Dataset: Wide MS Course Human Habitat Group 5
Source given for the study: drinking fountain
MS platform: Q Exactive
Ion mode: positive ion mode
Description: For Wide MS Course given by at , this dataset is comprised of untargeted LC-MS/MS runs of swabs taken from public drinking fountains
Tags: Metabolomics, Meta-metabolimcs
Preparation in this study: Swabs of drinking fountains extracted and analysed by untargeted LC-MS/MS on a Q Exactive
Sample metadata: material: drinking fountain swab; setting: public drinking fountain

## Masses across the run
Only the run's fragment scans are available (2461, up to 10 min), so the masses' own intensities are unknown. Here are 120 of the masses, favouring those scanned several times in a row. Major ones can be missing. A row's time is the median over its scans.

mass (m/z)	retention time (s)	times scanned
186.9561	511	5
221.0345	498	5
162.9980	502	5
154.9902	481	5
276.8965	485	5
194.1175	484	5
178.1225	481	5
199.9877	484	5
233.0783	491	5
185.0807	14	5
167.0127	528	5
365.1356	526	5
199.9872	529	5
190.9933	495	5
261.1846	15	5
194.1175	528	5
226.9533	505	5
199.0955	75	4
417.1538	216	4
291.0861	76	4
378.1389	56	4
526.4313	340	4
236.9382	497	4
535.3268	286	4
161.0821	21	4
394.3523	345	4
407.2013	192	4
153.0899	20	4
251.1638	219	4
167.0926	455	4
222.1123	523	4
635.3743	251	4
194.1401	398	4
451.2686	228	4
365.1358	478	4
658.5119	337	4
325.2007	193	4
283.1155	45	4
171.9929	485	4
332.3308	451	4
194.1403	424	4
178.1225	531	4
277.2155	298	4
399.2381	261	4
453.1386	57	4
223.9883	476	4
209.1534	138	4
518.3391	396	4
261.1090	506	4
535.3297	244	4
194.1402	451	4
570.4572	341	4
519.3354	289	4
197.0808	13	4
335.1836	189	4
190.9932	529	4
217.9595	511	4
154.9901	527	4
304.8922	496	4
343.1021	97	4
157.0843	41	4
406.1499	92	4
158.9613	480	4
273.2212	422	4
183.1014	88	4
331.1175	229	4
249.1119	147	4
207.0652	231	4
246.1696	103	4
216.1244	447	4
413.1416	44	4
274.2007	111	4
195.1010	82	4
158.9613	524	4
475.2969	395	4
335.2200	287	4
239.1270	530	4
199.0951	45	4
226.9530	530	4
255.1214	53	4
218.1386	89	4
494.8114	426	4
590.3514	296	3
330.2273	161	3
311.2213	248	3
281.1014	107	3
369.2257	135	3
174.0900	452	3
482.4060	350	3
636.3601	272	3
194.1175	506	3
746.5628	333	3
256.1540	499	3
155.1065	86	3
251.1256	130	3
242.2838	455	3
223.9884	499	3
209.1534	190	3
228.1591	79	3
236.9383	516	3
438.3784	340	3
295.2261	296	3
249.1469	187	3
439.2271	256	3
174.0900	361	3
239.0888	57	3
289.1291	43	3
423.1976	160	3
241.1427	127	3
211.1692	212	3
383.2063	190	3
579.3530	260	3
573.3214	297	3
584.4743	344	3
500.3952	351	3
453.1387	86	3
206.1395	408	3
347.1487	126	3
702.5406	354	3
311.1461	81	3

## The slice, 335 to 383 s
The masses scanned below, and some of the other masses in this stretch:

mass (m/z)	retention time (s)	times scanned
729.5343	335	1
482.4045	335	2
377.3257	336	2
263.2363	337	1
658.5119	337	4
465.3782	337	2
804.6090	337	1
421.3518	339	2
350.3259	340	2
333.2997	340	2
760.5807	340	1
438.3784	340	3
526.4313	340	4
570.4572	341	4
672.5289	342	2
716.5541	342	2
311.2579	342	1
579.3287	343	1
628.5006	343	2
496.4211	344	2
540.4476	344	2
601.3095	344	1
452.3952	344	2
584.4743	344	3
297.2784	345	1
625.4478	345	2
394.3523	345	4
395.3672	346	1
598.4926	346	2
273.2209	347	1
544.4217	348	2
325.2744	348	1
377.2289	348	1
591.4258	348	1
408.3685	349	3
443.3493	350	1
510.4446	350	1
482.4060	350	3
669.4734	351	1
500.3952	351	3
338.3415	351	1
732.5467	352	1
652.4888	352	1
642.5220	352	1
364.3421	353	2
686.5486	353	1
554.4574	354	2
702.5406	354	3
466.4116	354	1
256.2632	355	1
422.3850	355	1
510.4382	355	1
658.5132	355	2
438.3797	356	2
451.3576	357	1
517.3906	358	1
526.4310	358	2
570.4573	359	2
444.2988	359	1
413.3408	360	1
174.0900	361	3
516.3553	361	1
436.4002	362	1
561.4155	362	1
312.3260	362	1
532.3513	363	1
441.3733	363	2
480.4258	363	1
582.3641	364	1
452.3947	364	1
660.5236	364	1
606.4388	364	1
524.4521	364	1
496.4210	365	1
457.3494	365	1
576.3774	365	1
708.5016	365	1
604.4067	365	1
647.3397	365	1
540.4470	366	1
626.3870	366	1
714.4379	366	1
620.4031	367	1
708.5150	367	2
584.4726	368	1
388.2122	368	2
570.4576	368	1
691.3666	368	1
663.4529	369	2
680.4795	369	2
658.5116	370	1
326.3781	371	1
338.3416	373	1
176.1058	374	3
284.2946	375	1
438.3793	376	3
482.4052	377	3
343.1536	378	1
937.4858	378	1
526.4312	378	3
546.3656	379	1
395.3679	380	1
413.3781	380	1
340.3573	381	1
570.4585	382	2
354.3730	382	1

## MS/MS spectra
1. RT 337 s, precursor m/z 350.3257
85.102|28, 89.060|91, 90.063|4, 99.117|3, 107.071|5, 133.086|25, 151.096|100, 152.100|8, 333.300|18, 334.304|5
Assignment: Tentatively 2-[2-(2-tridecoxyethoxy)ethoxy]ethanol, CCCCCCCCCCCCCOCCOCCOCCO or a related isomer (C19H40O4, [M+NH4]+). Confidence 0.56.
Peak formulas, by exact mass:
- 85.102: C6H13+
- 107.071: C4H11O3+
- 151.096: C6H15O4+ (loss of C13H29N)
- 333.300: C19H41O4+ (loss of NH3)

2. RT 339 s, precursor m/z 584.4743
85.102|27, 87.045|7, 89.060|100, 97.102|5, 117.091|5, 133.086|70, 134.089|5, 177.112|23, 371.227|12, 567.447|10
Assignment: Tentatively CCCCCCCCCCCCCCOCCOCCOCCOCCOCCOCCOCCOCCO or a related isomer (C30H62O9, [M+NH4]+). Confidence 0.64.
Peak formulas, by exact mass:
- 85.102: C6H13+
- 87.045: C4H7O2+
- 89.060: C4H9O2+
- 97.102: C7H13+
- 117.091: C6H13O2+
- 177.112: C8H17O4+
- 371.227: C16H35O9+
- 567.447: C30H63O9+ (loss of NH3)

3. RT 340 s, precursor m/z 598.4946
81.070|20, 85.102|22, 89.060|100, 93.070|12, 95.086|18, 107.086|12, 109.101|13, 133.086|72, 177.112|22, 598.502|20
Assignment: Fragments with one fitting formula: 109.101 C8H13+, 107.086 C8H11+, 95.086 C7H11+, 93.070 C7H9+, 89.060 C4H9O2+, 85.102 C6H13+, 81.070 C6H9+.

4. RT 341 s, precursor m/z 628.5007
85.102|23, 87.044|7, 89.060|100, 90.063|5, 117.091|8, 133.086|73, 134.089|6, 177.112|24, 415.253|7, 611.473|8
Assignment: Tentatively CCCCCCCCCCCCCCOCCOCCOCCOCCOCCOCCOCCOCCOCCO or a related isomer (C32H66O10, [M+NH4]+). Confidence 0.62. Likely class: Organooxygen compounds.
Peak formulas, by exact mass:
- 85.102: C6H13+
- 87.044: C4H7O2+
- 89.060: C4H9O2+
- 117.091: C6H13O2+
- 177.112: C8H17O4+
- 415.253: C18H39O10+
- 611.473: C32H67O10+ (loss of NH3)

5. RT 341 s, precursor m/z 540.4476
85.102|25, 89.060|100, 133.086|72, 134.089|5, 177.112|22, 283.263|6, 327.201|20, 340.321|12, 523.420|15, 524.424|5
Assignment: Tentatively CCCCCCCCCCCCCCOCCOCCOCCOCCOCCOCCOCCO or a related isomer (C28H58O8, [M+NH4]+). Confidence 0.52. Likely class: Organooxygen compounds.
Peak formulas, by exact mass:
- 85.102: C6H13+
- 283.263: C18H35O2+
- 327.201: C14H31O8+
- 523.420: C28H59O8+ (loss of NH3)

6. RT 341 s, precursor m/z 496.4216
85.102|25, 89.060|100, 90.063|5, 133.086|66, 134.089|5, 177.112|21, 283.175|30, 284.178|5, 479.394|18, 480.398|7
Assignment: Tentatively 3,6,9,12,15,18-Hexaoxadotriacontan-1-ol, CCCCCCCCCCCCCCOCCOCCOCCOCCOCCOCCO or a related isomer (C26H54O7, [M+NH4]+). Confidence 0.58.
Peak formulas, by exact mass:
- 85.102: C6H13+
- 283.175: C12H27O7+
- 479.394: C26H55O7+ (loss of NH3)

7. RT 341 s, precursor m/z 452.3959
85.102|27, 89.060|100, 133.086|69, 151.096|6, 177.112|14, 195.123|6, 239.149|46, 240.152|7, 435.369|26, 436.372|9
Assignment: Tentatively CCCCCCCCCCCCCCOCCOCCOCCOCCOCCO or a related isomer (C24H50O6, [M+NH4]+). Confidence 0.54.
Peak formulas, by exact mass:
- 85.102: C6H13+
- 151.096: C6H15O4+
- 195.123: C8H19O5+
- 239.149: C10H23O6+
- 435.369: C24H51O6+ (loss of NH3)

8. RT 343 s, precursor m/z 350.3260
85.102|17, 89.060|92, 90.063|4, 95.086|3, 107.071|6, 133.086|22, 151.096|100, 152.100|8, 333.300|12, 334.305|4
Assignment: Tentatively 2-[2-(2-tridecoxyethoxy)ethoxy]ethanol, CCCCCCCCCCCCCOCCOCCOCCO or a related isomer (C19H40O4, [M+NH4]+). Confidence 0.56. Likely class: Organooxygen compounds.
Peak formulas, by exact mass:
- 85.102: C6H13+
- 107.071: C4H11O3+
- 151.096: C6H15O4+ (loss of C13H29N)
- 333.300: C19H41O4+ (loss of NH3)

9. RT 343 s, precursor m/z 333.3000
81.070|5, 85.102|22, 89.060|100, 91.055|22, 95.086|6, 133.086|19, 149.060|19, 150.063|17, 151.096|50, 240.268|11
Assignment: Comes out with scan 1, and together they fit one molecule, C19H40O4, as [M+NH4]+ there and [M+H]+ here. Tentatively 2-[2-(2-tridecoxyethoxy)ethoxy]ethanol, CCCCCCCCCCCCCOCCOCCOCCO or a related isomer (C19H40O4, [M+H]+). Confidence 0.61.
Peak formulas, by exact mass:
- 81.070: C6H9+
- 85.102: C6H13+
- 91.055: C7H7+
- 95.086: C7H11+
- 151.096: C6H15O4+ (loss of C13H26)

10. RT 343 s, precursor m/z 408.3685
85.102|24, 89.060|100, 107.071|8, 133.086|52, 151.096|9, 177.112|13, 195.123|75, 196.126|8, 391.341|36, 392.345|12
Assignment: Tentatively 2-[2-[2-(2-tetradecoxyethoxy)ethoxy]ethoxy]ethanol, CCCCCCCCCCCCCCOCCOCCOCCOCCO or a related isomer (C22H46O5, [M+NH4]+). Confidence 0.69.
Peak formulas, by exact mass:
- 85.102: C6H13+
- 107.071: C4H11O3+
- 151.096: C6H15O4+
- 195.123: C8H19O5+
- 391.341: C22H47O5+ (loss of NH3)

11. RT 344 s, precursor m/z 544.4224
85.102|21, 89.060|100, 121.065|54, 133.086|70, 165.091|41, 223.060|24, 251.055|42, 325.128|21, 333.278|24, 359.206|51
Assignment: Likely formula C30H54O7 ([M+NH4]+, ion C30H58NO7+). This scan alone may not settle the call. Confidence 0.79.
Peak formulas, by exact mass:
- 85.102: C6H13+
- 121.065: C8H9O+
- 165.091: C10H13O2+
- 223.060: C11H11O5+
- 359.206: C18H31O7+ (loss of C12H27N)

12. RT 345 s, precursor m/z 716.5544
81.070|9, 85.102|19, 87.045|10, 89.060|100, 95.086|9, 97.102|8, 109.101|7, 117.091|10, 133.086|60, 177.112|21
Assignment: Tentatively CCCCCCCCCCCCCCOCCOCCOCCOCCOCCOCCOCCOCCOCCOCCOCCO or a related isomer (C36H74O12, [M+NH4]+). Confidence 0.65.
Peak formulas, by exact mass:
- 81.070: C6H9+
- 85.102: C6H13+
- 87.045: C4H7O2+
- 89.060: C4H9O2+
- 95.086: C7H11+
- 97.102: C7H13+
- 109.101: C8H13+
- 117.091: C6H13O2+
- 177.112: C8H17O4+

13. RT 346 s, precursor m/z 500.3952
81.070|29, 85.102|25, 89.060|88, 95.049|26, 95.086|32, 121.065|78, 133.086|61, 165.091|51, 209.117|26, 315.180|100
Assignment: Tentatively CCCCCCCCCCCCc1ccc(OCCOCCOCCOCCOCCO)cc1 or a related isomer (C28H50O6, [M+NH4]+). Confidence 0.51.
Chance of each structure for C28H50O6 [M+NH4]+:
- CCCCCCCCCCCCc1ccc(OCCOCCOCCOCCOCCO)cc1: 0.32
- something else: 0.68
Peak formulas, by exact mass:
- 81.070: C6H9+
- 85.102: C6H13+
- 95.049: C6H7O+
- 95.086: C7H11+
- 121.065: C8H9O+
- 165.091: C10H13O2+
- 209.117: C12H17O3+
- 315.180: C16H27O6+ (loss of C12H27N)

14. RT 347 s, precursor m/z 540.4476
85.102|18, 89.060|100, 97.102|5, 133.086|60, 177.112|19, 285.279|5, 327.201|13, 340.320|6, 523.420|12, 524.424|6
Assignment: Tentatively CCCCCCCCCCCCCCOCCOCCOCCOCCOCCOCCOCCO or a related isomer (C28H58O8, [M+NH4]+). Confidence 0.52.
Peak formulas, by exact mass:
- 85.102: C6H13+
- 97.102: C7H13+
- 285.279: C18H37O2+
- 327.201: C14H31O8+
- 523.420: C28H59O8+ (loss of NH3)

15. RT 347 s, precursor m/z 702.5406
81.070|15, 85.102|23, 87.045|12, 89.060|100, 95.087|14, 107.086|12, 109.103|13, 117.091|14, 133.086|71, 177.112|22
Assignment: Fragments with one fitting formula: 117.091 C6H13O2+, 107.086 C8H11+, 89.060 C4H9O2+, 87.045 C4H7O2+, 85.102 C6H13+, 81.070 C6H9+.

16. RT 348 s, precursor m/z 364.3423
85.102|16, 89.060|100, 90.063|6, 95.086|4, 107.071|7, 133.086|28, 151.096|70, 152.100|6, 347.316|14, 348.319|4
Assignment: Tentatively 2-[2-(2-tetradecoxyethoxy)ethoxy]ethanol, CCCCCCCCCCCCCCOCCOCCOCCO or a related isomer (C20H42O4, [M+NH4]+). Confidence 0.60.
Peak formulas, by exact mass:
- 85.102: C6H13+
- 95.086: C7H11+
- 107.071: C4H11O3+
- 151.096: C6H15O4+
- 347.316: C20H43O4+ (loss of NH3)

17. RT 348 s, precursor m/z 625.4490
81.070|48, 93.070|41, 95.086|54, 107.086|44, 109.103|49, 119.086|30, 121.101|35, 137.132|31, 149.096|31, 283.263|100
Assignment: Fragments with one fitting formula: 137.132 C10H17+, 119.086 C9H11+, 107.086 C8H11+, 95.086 C7H11+, 93.070 C7H9+, 81.070 C6H9+.

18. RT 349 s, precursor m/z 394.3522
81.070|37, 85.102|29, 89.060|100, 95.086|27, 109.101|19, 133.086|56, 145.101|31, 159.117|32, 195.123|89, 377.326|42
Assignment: Tentative composition C21H48NO5+. Confidence 0.75.
Chance of each structure for C21H44O5 [M+NH4]+:
- 2-[2-[2-(2-tridecoxyethoxy)ethoxy]ethoxy]ethanol, CCCCCCCCCCCCCOCCOCCOCCOCCO: 0.31
- 2-[2-[2-[2-(11-methyldodecoxy)ethoxy]ethoxy]ethoxy]ethanol, CC(C)CCCCCCCCCCOCCOCCOCCOCCO: 0.04
- something else: 0.65
Peak formulas, by exact mass:
- 81.070: C6H9+
- 85.102: C6H13+
- 95.086: C7H11+
- 109.101: C8H13+
- 145.101: C11H13+
- 159.117: C12H15+
- 195.123: C8H19O5+ (loss of C13H29N)
- 377.326: C21H45O5+ (loss of NH3)

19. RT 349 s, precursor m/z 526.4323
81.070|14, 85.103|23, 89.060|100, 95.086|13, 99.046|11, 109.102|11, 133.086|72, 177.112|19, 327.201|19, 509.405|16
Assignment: Likely formula C27H56O8 ([M+NH4]+, ion C27H60NO8+). This scan alone may not settle the call. Confidence 0.81.
Peak formulas, by exact mass:
- 81.070: C6H9+
- 95.086: C7H11+
- 109.102: C8H13+
- 327.201: C14H31O8+ (loss of C13H29N)
- 509.405: C27H57O8+ (loss of NH3)

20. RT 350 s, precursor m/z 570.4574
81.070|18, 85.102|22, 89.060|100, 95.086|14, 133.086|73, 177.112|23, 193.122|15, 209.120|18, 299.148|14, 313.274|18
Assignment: Likely formula C29H60O9 ([M+NH4]+, ion C29H64NO9+). This scan alone may not settle the call. Confidence 0.88.
Chance of each structure for C29H60O9 [M+NH4]+:
- CCCCCCCCCCCC(C)OCCOCCOCCOCCOCCOCCOCCOCCO: 0.21
- CCCCCCCCCCCCCOCCOCCOCCOCCOCCOCCOCCOCCO: 0.11
- CCCCCCCCCCC(CC)OCCOCCOCCOCCOCCOCCOCCOCCO (in silico): 0.03
- CCCCCCC(CCCCCC)OCCOCCOCCOCCOCCOCCOCCOCCO (in silico): 0.03
- something else: 0.62
Peak formulas, by exact mass:
- 81.070: C6H9+
- 85.102: C6H13+
- 89.060: C4H9O2+
- 95.086: C7H11+
- 177.112: C8H17O4+
- 193.122: C12H17O2+
- 313.274: C19H37O3+

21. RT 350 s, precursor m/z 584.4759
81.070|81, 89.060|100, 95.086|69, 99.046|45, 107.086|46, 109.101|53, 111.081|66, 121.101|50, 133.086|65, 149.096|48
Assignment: Ion formula C30H66NO9+; adduct and structure open. This scan alone may not settle the call. Confidence 0.93.
Peak formulas, by exact mass:
- 81.070: C6H9+
- 89.060: C4H9O2+
- 95.086: C7H11+
- 107.086: C8H11+
- 109.101: C8H13+
- 111.081: C7H11O+

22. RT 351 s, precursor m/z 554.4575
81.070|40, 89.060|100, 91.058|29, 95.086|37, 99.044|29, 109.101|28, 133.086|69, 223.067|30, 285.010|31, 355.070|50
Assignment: Fragments with one fitting formula: 109.101 C8H13+, 99.044 C5H7O2+, 95.086 C7H11+, 89.060 C4H9O2+, 81.070 C6H9+.

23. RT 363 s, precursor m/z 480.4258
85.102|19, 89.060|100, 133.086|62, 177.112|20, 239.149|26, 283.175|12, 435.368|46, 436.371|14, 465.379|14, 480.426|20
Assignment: Tentatively 2-[2-[2-[2-(2-hexadecoxyethoxy)ethoxy]ethoxy]ethoxy]ethanol, CCCCCCCCCCCCCCCCOCCOCCOCCOCCOCCO or a related isomer (C26H54O6, [M+NH4]+). Confidence 0.57.
Peak formulas, by exact mass:
- 85.102: C6H13+
- 239.149: C10H23O6+
- 435.368: C24H51O6+ (loss of C2H7N)
- 480.426: precursor

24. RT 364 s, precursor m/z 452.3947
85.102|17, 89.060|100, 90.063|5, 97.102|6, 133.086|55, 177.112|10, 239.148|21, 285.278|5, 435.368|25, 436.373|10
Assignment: Tentatively CCCCCCCCCCCCCCOCCOCCOCCOCCOCCO or a related isomer (C24H50O6, [M+NH4]+). Confidence 0.54.
Peak formulas, by exact mass:
- 85.102: C6H13+
- 97.102: C7H13+
- 239.148: C10H23O6+
- 435.368: C24H51O6+ (loss of NH3)

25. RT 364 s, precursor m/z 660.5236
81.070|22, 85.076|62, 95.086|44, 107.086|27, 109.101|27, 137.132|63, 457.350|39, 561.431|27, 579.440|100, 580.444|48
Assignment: Fragments with one fitting formula: 137.132 C10H17+, 109.101 C8H13+, 107.086 C8H11+, 95.086 C7H11+, 85.076 C4H9N2+, 81.070 C6H9+.

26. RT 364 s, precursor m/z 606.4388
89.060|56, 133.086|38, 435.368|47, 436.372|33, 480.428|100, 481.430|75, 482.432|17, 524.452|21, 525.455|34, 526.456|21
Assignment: Fragments with one fitting formula: 89.060 C4H9O2+.

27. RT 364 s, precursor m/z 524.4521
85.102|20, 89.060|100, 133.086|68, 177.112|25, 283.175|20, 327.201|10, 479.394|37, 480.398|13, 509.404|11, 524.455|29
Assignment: Tentatively CCCCCCCCCCCCCCCCOCCOCCOCCOCCOCCOCCO or a related isomer (C28H58O7, [M+NH4]+). Confidence 0.50.
Peak formulas, by exact mass:
- 85.102: C6H13+
- 283.175: C12H27O7+
- 479.394: C26H55O7+ (loss of C2H7N)
- 524.455: precursor

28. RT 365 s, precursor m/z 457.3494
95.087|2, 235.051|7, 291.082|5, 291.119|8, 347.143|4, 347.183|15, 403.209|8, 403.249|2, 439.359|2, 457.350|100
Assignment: Elutes with scan 24, and together they fit one molecule, C24H50O6, as [M+NH4]+ there and [M+Na]+ here. That would make the ion C24H50NaO6+.

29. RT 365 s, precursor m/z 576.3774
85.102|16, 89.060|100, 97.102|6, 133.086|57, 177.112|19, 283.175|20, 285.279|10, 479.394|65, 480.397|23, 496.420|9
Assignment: Tentatively CCCCCCCCCCCCCCOCCOCCOCCOCCOCCOCCOS(=O)(=O)O or a related isomer (C26H54O10S, [M+NH4]+). Confidence 0.54.
Peak formulas, by exact mass:
- 85.102: C6H13+
- 89.060: C4H9O2+
- 97.102: C7H13+
- 177.112: C8H17O4+
- 283.175: C12H27O7+
- 285.279: C18H37O2+
- 479.394: C26H55O7+ (loss of H3NO3S)

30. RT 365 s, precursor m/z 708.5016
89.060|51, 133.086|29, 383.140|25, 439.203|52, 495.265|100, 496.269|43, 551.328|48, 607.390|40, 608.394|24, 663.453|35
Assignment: Fragments with one fitting formula: 89.060 C4H9O2+.

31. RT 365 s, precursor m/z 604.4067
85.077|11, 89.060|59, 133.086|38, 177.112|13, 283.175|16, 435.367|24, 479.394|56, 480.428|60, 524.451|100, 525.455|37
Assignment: Tentative composition C28H62NO10S+. This spectrum alone may not be enough to confirm it.

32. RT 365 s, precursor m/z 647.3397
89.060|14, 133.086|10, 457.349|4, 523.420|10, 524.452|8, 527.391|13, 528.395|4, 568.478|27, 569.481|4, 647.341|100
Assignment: Fragments with one fitting formula: 89.060 C4H9O2+.

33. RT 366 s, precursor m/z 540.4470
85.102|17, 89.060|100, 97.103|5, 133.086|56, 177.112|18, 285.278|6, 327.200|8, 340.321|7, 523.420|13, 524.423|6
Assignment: Tentatively CCCCCCCCCCCCCCOCCOCCOCCOCCOCCOCCOCCO or a related isomer (C28H58O8, [M+NH4]+). Confidence 0.52.
Peak formulas, by exact mass:
- 85.102: C6H13+
- 285.278: C18H37O2+
- 327.200: C14H31O8+
- 523.420: C28H59O8+ (loss of NH3)

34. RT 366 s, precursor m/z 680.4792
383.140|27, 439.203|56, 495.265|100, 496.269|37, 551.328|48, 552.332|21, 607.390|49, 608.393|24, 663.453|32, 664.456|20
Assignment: [M+NH4]+ of C42H63O4P, probably Tris(2,4-di-tert-butylphenyl)phosphate, CC(C)(C)c1ccc(OP(=O)(Oc2ccc(C(C)(C)C)cc2C(C)(C)C)Oc2ccc(C(C)(C)C)cc2C(C)(C)C)c(C(C)(C)C)c1. Confidence 0.85.
Chance of each structure for C42H63O4P [M+NH4]+:
- Tris(2,4-di-tert-butylphenyl)phosphate, CC(C)(C)c1ccc(OP(=O)(Oc2ccc(C(C)(C)C)cc2C(C)(C)C)Oc2ccc(C(C)(C)C)cc2C(C)(C)C)c(C(C)(C)C)c1: 0.85
- something else: 0.15
Peak formulas, by exact mass:
- 383.140: C22H24O4P+
- 439.203: C26H32O4P+
- 495.265: C30H40O4P+ (loss of C12H27N)
- 551.328: C34H48O4P+ (loss of C8H19N)
- 607.390: C38H56O4P+ (loss of C4H11N)
- 663.453: C42H64O4P+ (loss of NH3)

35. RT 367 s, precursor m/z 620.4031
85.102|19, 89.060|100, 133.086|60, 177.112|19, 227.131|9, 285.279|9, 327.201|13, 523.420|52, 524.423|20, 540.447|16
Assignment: Likely CCCCCCCCCCCCCCOCCOCCOCCOCCOCCOCCOCCOS(=O)(=O)O or a close isomer (C28H58O11S, [M+NH4]+). Confidence 0.70.
Peak formulas, by exact mass:
- 85.102: C6H13+
- 89.060: C4H9O2+
- 177.112: C8H17O4+
- 285.279: C18H37O2+
- 327.201: C14H31O8+
- 523.420: C28H59O8+ (loss of H3NO3S)

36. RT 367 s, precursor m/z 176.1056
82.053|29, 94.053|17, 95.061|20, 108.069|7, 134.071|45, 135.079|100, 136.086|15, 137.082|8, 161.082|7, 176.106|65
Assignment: Fragments with one fitting formula: 134.071 C7H8N3+.

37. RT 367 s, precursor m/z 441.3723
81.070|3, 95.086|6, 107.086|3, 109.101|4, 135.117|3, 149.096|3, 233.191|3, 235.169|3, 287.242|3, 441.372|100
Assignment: Likely formula C30H48O2 ([M+H]+, ion C30H49O2+). Confidence 0.99.
Chance of each structure for C30H48O2 [M+H]+:
- 11-oxo-beta-amyrin, CC1(C)CCC2(C)CCC3(C)C(=CC(=O)C4C5(C)CCC(O)C(C)(C)C5CCC43C)C2C1: 0.28
- 11-oxo-alpha-amyrin, CC1CCC2(C)CCC3(C)C(=CC(=O)C4C5(C)CCC(O)C(C)(C)C5CCC43C)C2C1C: 0.17
- something else: 0.55
Peak formulas, by exact mass:
- 81.070: C6H9+
- 95.086: C7H11+
- 107.086: C8H11+
- 109.101: C8H13+
- 135.117: C10H15+
- 233.191: C16H25O+
- 235.169: C15H23O2+
- 441.372: precursor

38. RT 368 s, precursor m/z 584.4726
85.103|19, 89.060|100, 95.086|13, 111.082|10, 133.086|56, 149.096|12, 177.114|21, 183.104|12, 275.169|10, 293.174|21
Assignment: Tentative composition C30H66NO9+. Confidence 0.75.
Peak formulas, by exact mass:
- 89.060: C4H9O2+
- 95.086: C7H11+
- 177.114: C11H15NO+•
- 183.104: C13H13N+•
- 293.174: C17H25O4+

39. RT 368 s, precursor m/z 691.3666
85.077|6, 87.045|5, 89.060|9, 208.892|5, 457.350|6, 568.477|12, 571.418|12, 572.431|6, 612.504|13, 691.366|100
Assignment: Fragments with one fitting formula: 89.060 C4H9O2+.

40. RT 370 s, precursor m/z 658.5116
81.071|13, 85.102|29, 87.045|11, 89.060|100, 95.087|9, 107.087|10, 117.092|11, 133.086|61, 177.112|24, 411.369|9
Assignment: Tentatively C13-Alcohol-10-ethoxylate, CCCCCCCCCCCCCOCCOCCOCCOCCOCCOCCOCCOCCOCCOCCO or a related isomer (C33H68O11, [M+NH4]+). This scan alone may not settle the call. Confidence 0.51.
Chance of each structure for C33H68O11 [M+NH4]+:
- C13-Alcohol-10-ethoxylate, CCCCCCCCCCCCCOCCOCCOCCOCCOCCOCCOCCOCCOCCOCCO: 0.33
- CC(C)CCCCCCCCCCOCCOCCOCCOCCOCCOCCOCCOCCOCCOCCO: 0.04
- something else: 0.63
Peak formulas, by exact mass:
- 85.102: C6H13+
- 89.060: C4H9O2+
- 177.112: C8H17O4+

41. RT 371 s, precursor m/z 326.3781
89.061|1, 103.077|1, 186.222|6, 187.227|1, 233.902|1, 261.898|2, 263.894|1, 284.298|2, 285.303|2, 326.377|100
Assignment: Tentatively Didecyl-dimethylammonium, CCCCCCCCCC[N+](C)(C)CCCCCCCCCC or a related isomer (C22H48N, [M]+).

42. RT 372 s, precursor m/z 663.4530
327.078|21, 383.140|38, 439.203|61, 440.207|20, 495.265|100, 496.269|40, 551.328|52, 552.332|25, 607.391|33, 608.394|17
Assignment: Elutes with scan 34, and together they fit one molecule, C42H63O4P, as [M+NH4]+ there and [M+H]+ here. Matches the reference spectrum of Tris(2,4-di-tert-butylphenyl)phosphate. Formula C42H63O4P, ion [M+H]+, structure CC(C)(C)c1ccc(OP(=O)(Oc2ccc(C(C)(C)C)cc2C(C)(C)C)Oc2ccc(C(C)(C)C)cc2C(C)(C)C)c(C(C)(C)C)c1. Regioisomers cannot be ruled out by MS2.
Peak formulas, by exact mass:
- 327.078: C18H16O4P+
- 383.140: C22H24O4P+
- 439.203: C26H32O4P+
- 495.265: C30H40O4P+ (loss of C12H24)
- 551.328: C34H48O4P+ (loss of C8H16)
- 607.391: C38H56O4P+ (loss of C4H8)

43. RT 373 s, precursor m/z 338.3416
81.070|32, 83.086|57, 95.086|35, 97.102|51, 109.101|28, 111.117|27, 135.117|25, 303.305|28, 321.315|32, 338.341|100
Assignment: Likely formula C22H43NO ([M+H]+, ion C22H44NO+). Confidence 0.97. Likely class: Fatty Acyls.
Peak formulas, by exact mass:
- 81.070: C6H9+
- 83.086: C6H11+
- 95.086: C7H11+
- 97.102: C7H13+
- 109.101: C8H13+
- 111.117: C8H15+
- 135.117: C10H15+
- 303.305: C22H39+ (loss of H2O + NH3)
- 321.315: C22H41O+ (loss of NH3)
- 338.341: precursor

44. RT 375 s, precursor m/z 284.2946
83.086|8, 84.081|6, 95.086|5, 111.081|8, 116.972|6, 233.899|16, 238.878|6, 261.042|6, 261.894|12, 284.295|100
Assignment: Likely formula C18H37NO ([M+H]+, ion C18H38NO+).

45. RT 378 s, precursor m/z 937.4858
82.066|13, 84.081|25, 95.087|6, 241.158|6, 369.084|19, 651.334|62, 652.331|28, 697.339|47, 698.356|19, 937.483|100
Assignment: Fragments with one fitting formula: 84.081 C5H10N+.

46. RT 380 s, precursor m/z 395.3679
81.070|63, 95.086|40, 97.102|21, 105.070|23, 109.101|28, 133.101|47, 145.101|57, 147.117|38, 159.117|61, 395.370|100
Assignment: Fragments with one fitting formula: 159.117 C12H15+, 147.117 C11H15+, 145.101 C11H13+, 109.101 C8H13+, 105.070 C8H9+, 97.102 C7H13+, 95.086 C7H11+, 81.070 C6H9+.

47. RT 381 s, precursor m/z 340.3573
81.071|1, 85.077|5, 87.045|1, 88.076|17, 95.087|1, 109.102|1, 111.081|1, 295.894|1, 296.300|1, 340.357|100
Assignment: Tentative composition C22H46NO+. This scan alone may not settle the call. Confidence 0.89.
Chance of each structure for C22H45NO [M+H]+:
- Docosanamide, CCCCCCCCCCCCCCCCCCCCCC(N)=O: 0.14
- 4-octadecylmorpholine, CCCCCCCCCCCCCCCCCCN1CCOCC1: 0.03
- something else: 0.83
Peak formulas, by exact mass:
- 88.076: C4H10NO+
- 95.087: C7H11+
- 340.357: precursor

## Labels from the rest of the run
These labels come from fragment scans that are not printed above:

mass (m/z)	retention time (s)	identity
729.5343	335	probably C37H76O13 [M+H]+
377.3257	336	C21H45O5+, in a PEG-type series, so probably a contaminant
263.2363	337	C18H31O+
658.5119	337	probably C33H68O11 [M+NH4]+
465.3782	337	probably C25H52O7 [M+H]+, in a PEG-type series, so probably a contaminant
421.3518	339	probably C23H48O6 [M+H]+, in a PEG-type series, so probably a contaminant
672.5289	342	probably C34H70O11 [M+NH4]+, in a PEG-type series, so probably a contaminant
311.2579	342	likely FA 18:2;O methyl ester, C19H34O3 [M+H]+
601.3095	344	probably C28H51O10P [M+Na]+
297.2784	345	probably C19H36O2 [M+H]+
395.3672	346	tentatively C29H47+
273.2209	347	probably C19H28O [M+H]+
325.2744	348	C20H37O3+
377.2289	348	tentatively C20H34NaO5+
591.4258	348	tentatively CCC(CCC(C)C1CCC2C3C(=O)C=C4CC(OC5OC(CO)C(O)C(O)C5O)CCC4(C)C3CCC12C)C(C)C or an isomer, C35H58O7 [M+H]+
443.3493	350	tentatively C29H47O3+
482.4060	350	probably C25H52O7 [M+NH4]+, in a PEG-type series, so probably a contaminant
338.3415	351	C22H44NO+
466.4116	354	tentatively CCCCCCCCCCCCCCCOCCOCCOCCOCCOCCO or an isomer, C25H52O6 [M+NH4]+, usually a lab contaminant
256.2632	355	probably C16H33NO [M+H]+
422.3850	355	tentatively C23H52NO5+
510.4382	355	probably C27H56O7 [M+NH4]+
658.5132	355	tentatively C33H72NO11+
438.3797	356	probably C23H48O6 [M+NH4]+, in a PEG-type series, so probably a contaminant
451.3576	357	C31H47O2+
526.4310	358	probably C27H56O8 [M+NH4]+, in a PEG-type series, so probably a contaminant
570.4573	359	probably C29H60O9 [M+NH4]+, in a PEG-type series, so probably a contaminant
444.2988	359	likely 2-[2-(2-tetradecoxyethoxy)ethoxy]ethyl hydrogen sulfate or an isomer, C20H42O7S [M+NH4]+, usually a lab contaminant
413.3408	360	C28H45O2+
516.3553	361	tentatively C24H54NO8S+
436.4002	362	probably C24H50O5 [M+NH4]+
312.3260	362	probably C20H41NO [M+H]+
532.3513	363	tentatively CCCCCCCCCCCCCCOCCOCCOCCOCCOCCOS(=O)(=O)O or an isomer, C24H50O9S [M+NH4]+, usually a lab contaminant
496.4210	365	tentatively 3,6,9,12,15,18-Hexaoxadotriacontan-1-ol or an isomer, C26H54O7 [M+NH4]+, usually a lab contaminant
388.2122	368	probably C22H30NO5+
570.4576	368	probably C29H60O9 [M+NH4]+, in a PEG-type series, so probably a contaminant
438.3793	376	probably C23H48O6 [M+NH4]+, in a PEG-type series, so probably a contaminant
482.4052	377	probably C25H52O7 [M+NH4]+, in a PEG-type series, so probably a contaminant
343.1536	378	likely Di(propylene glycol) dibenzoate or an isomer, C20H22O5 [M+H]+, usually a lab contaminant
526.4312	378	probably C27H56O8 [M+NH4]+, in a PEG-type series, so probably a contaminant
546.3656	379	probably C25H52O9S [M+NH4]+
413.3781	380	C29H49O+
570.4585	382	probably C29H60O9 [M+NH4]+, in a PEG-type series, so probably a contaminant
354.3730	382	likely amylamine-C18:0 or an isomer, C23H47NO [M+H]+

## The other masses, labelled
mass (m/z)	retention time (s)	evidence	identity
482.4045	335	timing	probably [M+NH4]+ of the molecule that gives 465.3782 (C25H52O7), in a PEG-type series, so probably a contaminant
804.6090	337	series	probably an ethoxylated polymer, in a series with steps of C2H4O
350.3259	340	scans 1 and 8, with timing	probably [M+NH4]+ of the molecule that gives 333.2997 (tentatively 2-[2-(2-tridecoxyethoxy)ethoxy]ethanol or an isomer), usually a lab contaminant
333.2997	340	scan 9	tentatively 2-[2-(2-tridecoxyethoxy)ethoxy]ethanol or an isomer, C19H40O4 [M+H]+, usually a lab contaminant
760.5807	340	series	probably an ethoxylated polymer, in a series with steps of C2H4O
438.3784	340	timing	probably [M+NH4]+ of the molecule that gives 421.3518 (C23H48O6), in a PEG-type series, so probably a contaminant
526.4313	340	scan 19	probably C27H56O8 [M+NH4]+, in a PEG-type series, so probably a contaminant
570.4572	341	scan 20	probably C29H60O9 [M+NH4]+, in a PEG-type series, so probably a contaminant
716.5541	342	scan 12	tentatively CCCCCCCCCCCCCCOCCOCCOCCOCCOCCOCCOCCOCCOCCOCCOCCO or an isomer, C36H74O12 [M+NH4]+, usually a lab contaminant
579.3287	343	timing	probably [M+H]+ of the molecule that gives 601.3095 (C28H51O10P)
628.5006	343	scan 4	tentatively CCCCCCCCCCCCCCOCCOCCOCCOCCOCCOCCOCCOCCOCCO or an isomer, C32H66O10 [M+NH4]+, usually a lab contaminant
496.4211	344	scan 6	tentatively 3,6,9,12,15,18-Hexaoxadotriacontan-1-ol or an isomer, C26H54O7 [M+NH4]+, usually a lab contaminant
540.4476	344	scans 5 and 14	tentatively CCCCCCCCCCCCCCOCCOCCOCCOCCOCCOCCOCCO or an isomer, C28H58O8 [M+NH4]+, usually a lab contaminant
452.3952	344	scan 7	tentatively CCCCCCCCCCCCCCOCCOCCOCCOCCOCCO or an isomer, C24H50O6 [M+NH4]+, usually a lab contaminant
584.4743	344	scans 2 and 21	tentatively CCCCCCCCCCCCCCOCCOCCOCCOCCOCCOCCOCCOCCO or an isomer, C30H62O9 [M+NH4]+, usually a lab contaminant
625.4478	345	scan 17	unknown
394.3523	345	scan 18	tentatively C21H48NO5+, in a PEG-type series, so probably a contaminant
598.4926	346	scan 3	unknown
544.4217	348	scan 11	probably C30H54O7 [M+NH4]+
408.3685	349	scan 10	tentatively 2-[2-[2-(2-tetradecoxyethoxy)ethoxy]ethoxy]ethanol or an isomer, C22H46O5 [M+NH4]+, usually a lab contaminant
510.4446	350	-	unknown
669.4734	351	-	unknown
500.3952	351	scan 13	tentatively CCCCCCCCCCCCc1ccc(OCCOCCOCCOCCOCCO)cc1 or an isomer, C28H50O6 [M+NH4]+, usually a lab contaminant
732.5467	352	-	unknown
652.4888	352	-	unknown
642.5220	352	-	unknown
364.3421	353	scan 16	tentatively 2-[2-(2-tetradecoxyethoxy)ethoxy]ethanol or an isomer, C20H42O4 [M+NH4]+, usually a lab contaminant
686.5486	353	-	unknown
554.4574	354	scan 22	unknown
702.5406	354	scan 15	unknown
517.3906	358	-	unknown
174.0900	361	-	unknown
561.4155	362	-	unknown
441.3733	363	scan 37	probably C30H48O2 [M+H]+
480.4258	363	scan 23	tentatively 2-[2-[2-[2-(2-hexadecoxyethoxy)ethoxy]ethoxy]ethoxy]ethanol or an isomer, C26H54O6 [M+NH4]+, usually a lab contaminant
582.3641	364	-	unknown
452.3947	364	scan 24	tentatively CCCCCCCCCCCCCCOCCOCCOCCOCCOCCO or an isomer, C24H50O6 [M+NH4]+, usually a lab contaminant
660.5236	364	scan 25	unknown
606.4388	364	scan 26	unknown
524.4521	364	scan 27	tentatively CCCCCCCCCCCCCCCCOCCOCCOCCOCCOCCOCCO or an isomer, C28H58O7 [M+NH4]+, usually a lab contaminant
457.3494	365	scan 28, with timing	probably [M+Na]+ of the molecule that gives 452.3947 (tentatively CCCCCCCCCCCCCCOCCOCCOCCOCCOCCO or an isomer), usually a lab contaminant
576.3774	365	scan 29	tentatively CCCCCCCCCCCCCCOCCOCCOCCOCCOCCOCCOS(=O)(=O)O or an isomer, C26H54O10S [M+NH4]+, usually a lab contaminant
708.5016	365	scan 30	unknown
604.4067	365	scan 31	tentatively C28H62NO10S+
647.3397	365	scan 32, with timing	probably [M+2Na-H]+ of the molecule that gives 620.4031 (C28H58O11S), usually a lab contaminant
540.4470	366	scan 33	tentatively CCCCCCCCCCCCCCOCCOCCOCCOCCOCCOCCOCCO or an isomer, C28H58O8 [M+NH4]+, usually a lab contaminant
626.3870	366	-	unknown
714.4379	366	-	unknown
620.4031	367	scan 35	likely CCCCCCCCCCCCCCOCCOCCOCCOCCOCCOCCOCCOS(=O)(=O)O or an isomer, C28H58O11S [M+NH4]+, usually a lab contaminant
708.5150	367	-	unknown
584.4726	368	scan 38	tentatively C30H66NO9+, in a PEG-type series, so probably a contaminant
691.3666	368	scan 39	unknown
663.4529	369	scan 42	putatively Tris(2,4-di-tert-butylphenyl)phosphate, C42H63O4P [M+H]+, usually a lab contaminant
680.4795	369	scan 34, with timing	probably [M+NH4]+ of the molecule that gives 663.4529 (putatively Tris(2,4-di-tert-butylphenyl)phosphate), usually a lab contaminant
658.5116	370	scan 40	tentatively C13-Alcohol-10-ethoxylate or an isomer, C33H68O11 [M+NH4]+, usually a lab contaminant
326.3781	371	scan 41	tentatively Didecyl-dimethylammonium or an isomer, C22H48N [M]+, usually a lab contaminant
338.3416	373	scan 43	probably C22H43NO [M+H]+
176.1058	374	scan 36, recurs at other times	unknown (perhaps background, or a peak's tail)
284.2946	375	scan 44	probably C18H37NO [M+H]+
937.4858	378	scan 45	unknown
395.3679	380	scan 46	unknown
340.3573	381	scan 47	tentatively C22H46NO+

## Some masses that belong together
- At 337 s, 2 masses probably come from one molecule, C25H52O7, in a PEG-type series, so probably a contaminant: 465.3782 [M+H]+ and 482.4045 [M+NH4]+.
- At 339 s, 2 masses probably come from one molecule, C23H48O6, in a PEG-type series, so probably a contaminant: 421.3518 [M+H]+ and 438.3784 [M+NH4]+.
- At 340 s, 2 masses probably come from one molecule, tentatively 2-[2-(2-tridecoxyethoxy)ethoxy]ethanol or an isomer (C19H40O4), usually a lab contaminant: 333.2997 [M+H]+ and 350.3259 [M+NH4]+.
- At 344 s, 2 masses probably come from one molecule, C28H51O10P: 601.3095 [M+Na]+ and 579.3287 [M+H]+.
- At 364 s, 2 masses probably come from one molecule, tentatively CCCCCCCCCCCCCCOCCOCCOCCOCCOCCO or an isomer (C24H50O6), usually a lab contaminant: 452.3947 [M+NH4]+ and 457.3494 [M+Na]+.
- At 367 s, 2 masses probably come from one molecule, likely CCCCCCCCCCCCCCOCCOCCOCCOCCOCCOCCOCCOS(=O)(=O)O or an isomer (C28H58O11S), usually a lab contaminant: 620.4031 [M+NH4]+ and 647.3397 [M+2Na-H]+.
- At 369 s, 2 masses probably come from one molecule, putatively Tris(2,4-di-tert-butylphenyl)phosphate (C42H63O4P), usually a lab contaminant: 663.4529 [M+H]+ and 680.4795 [M+NH4]+.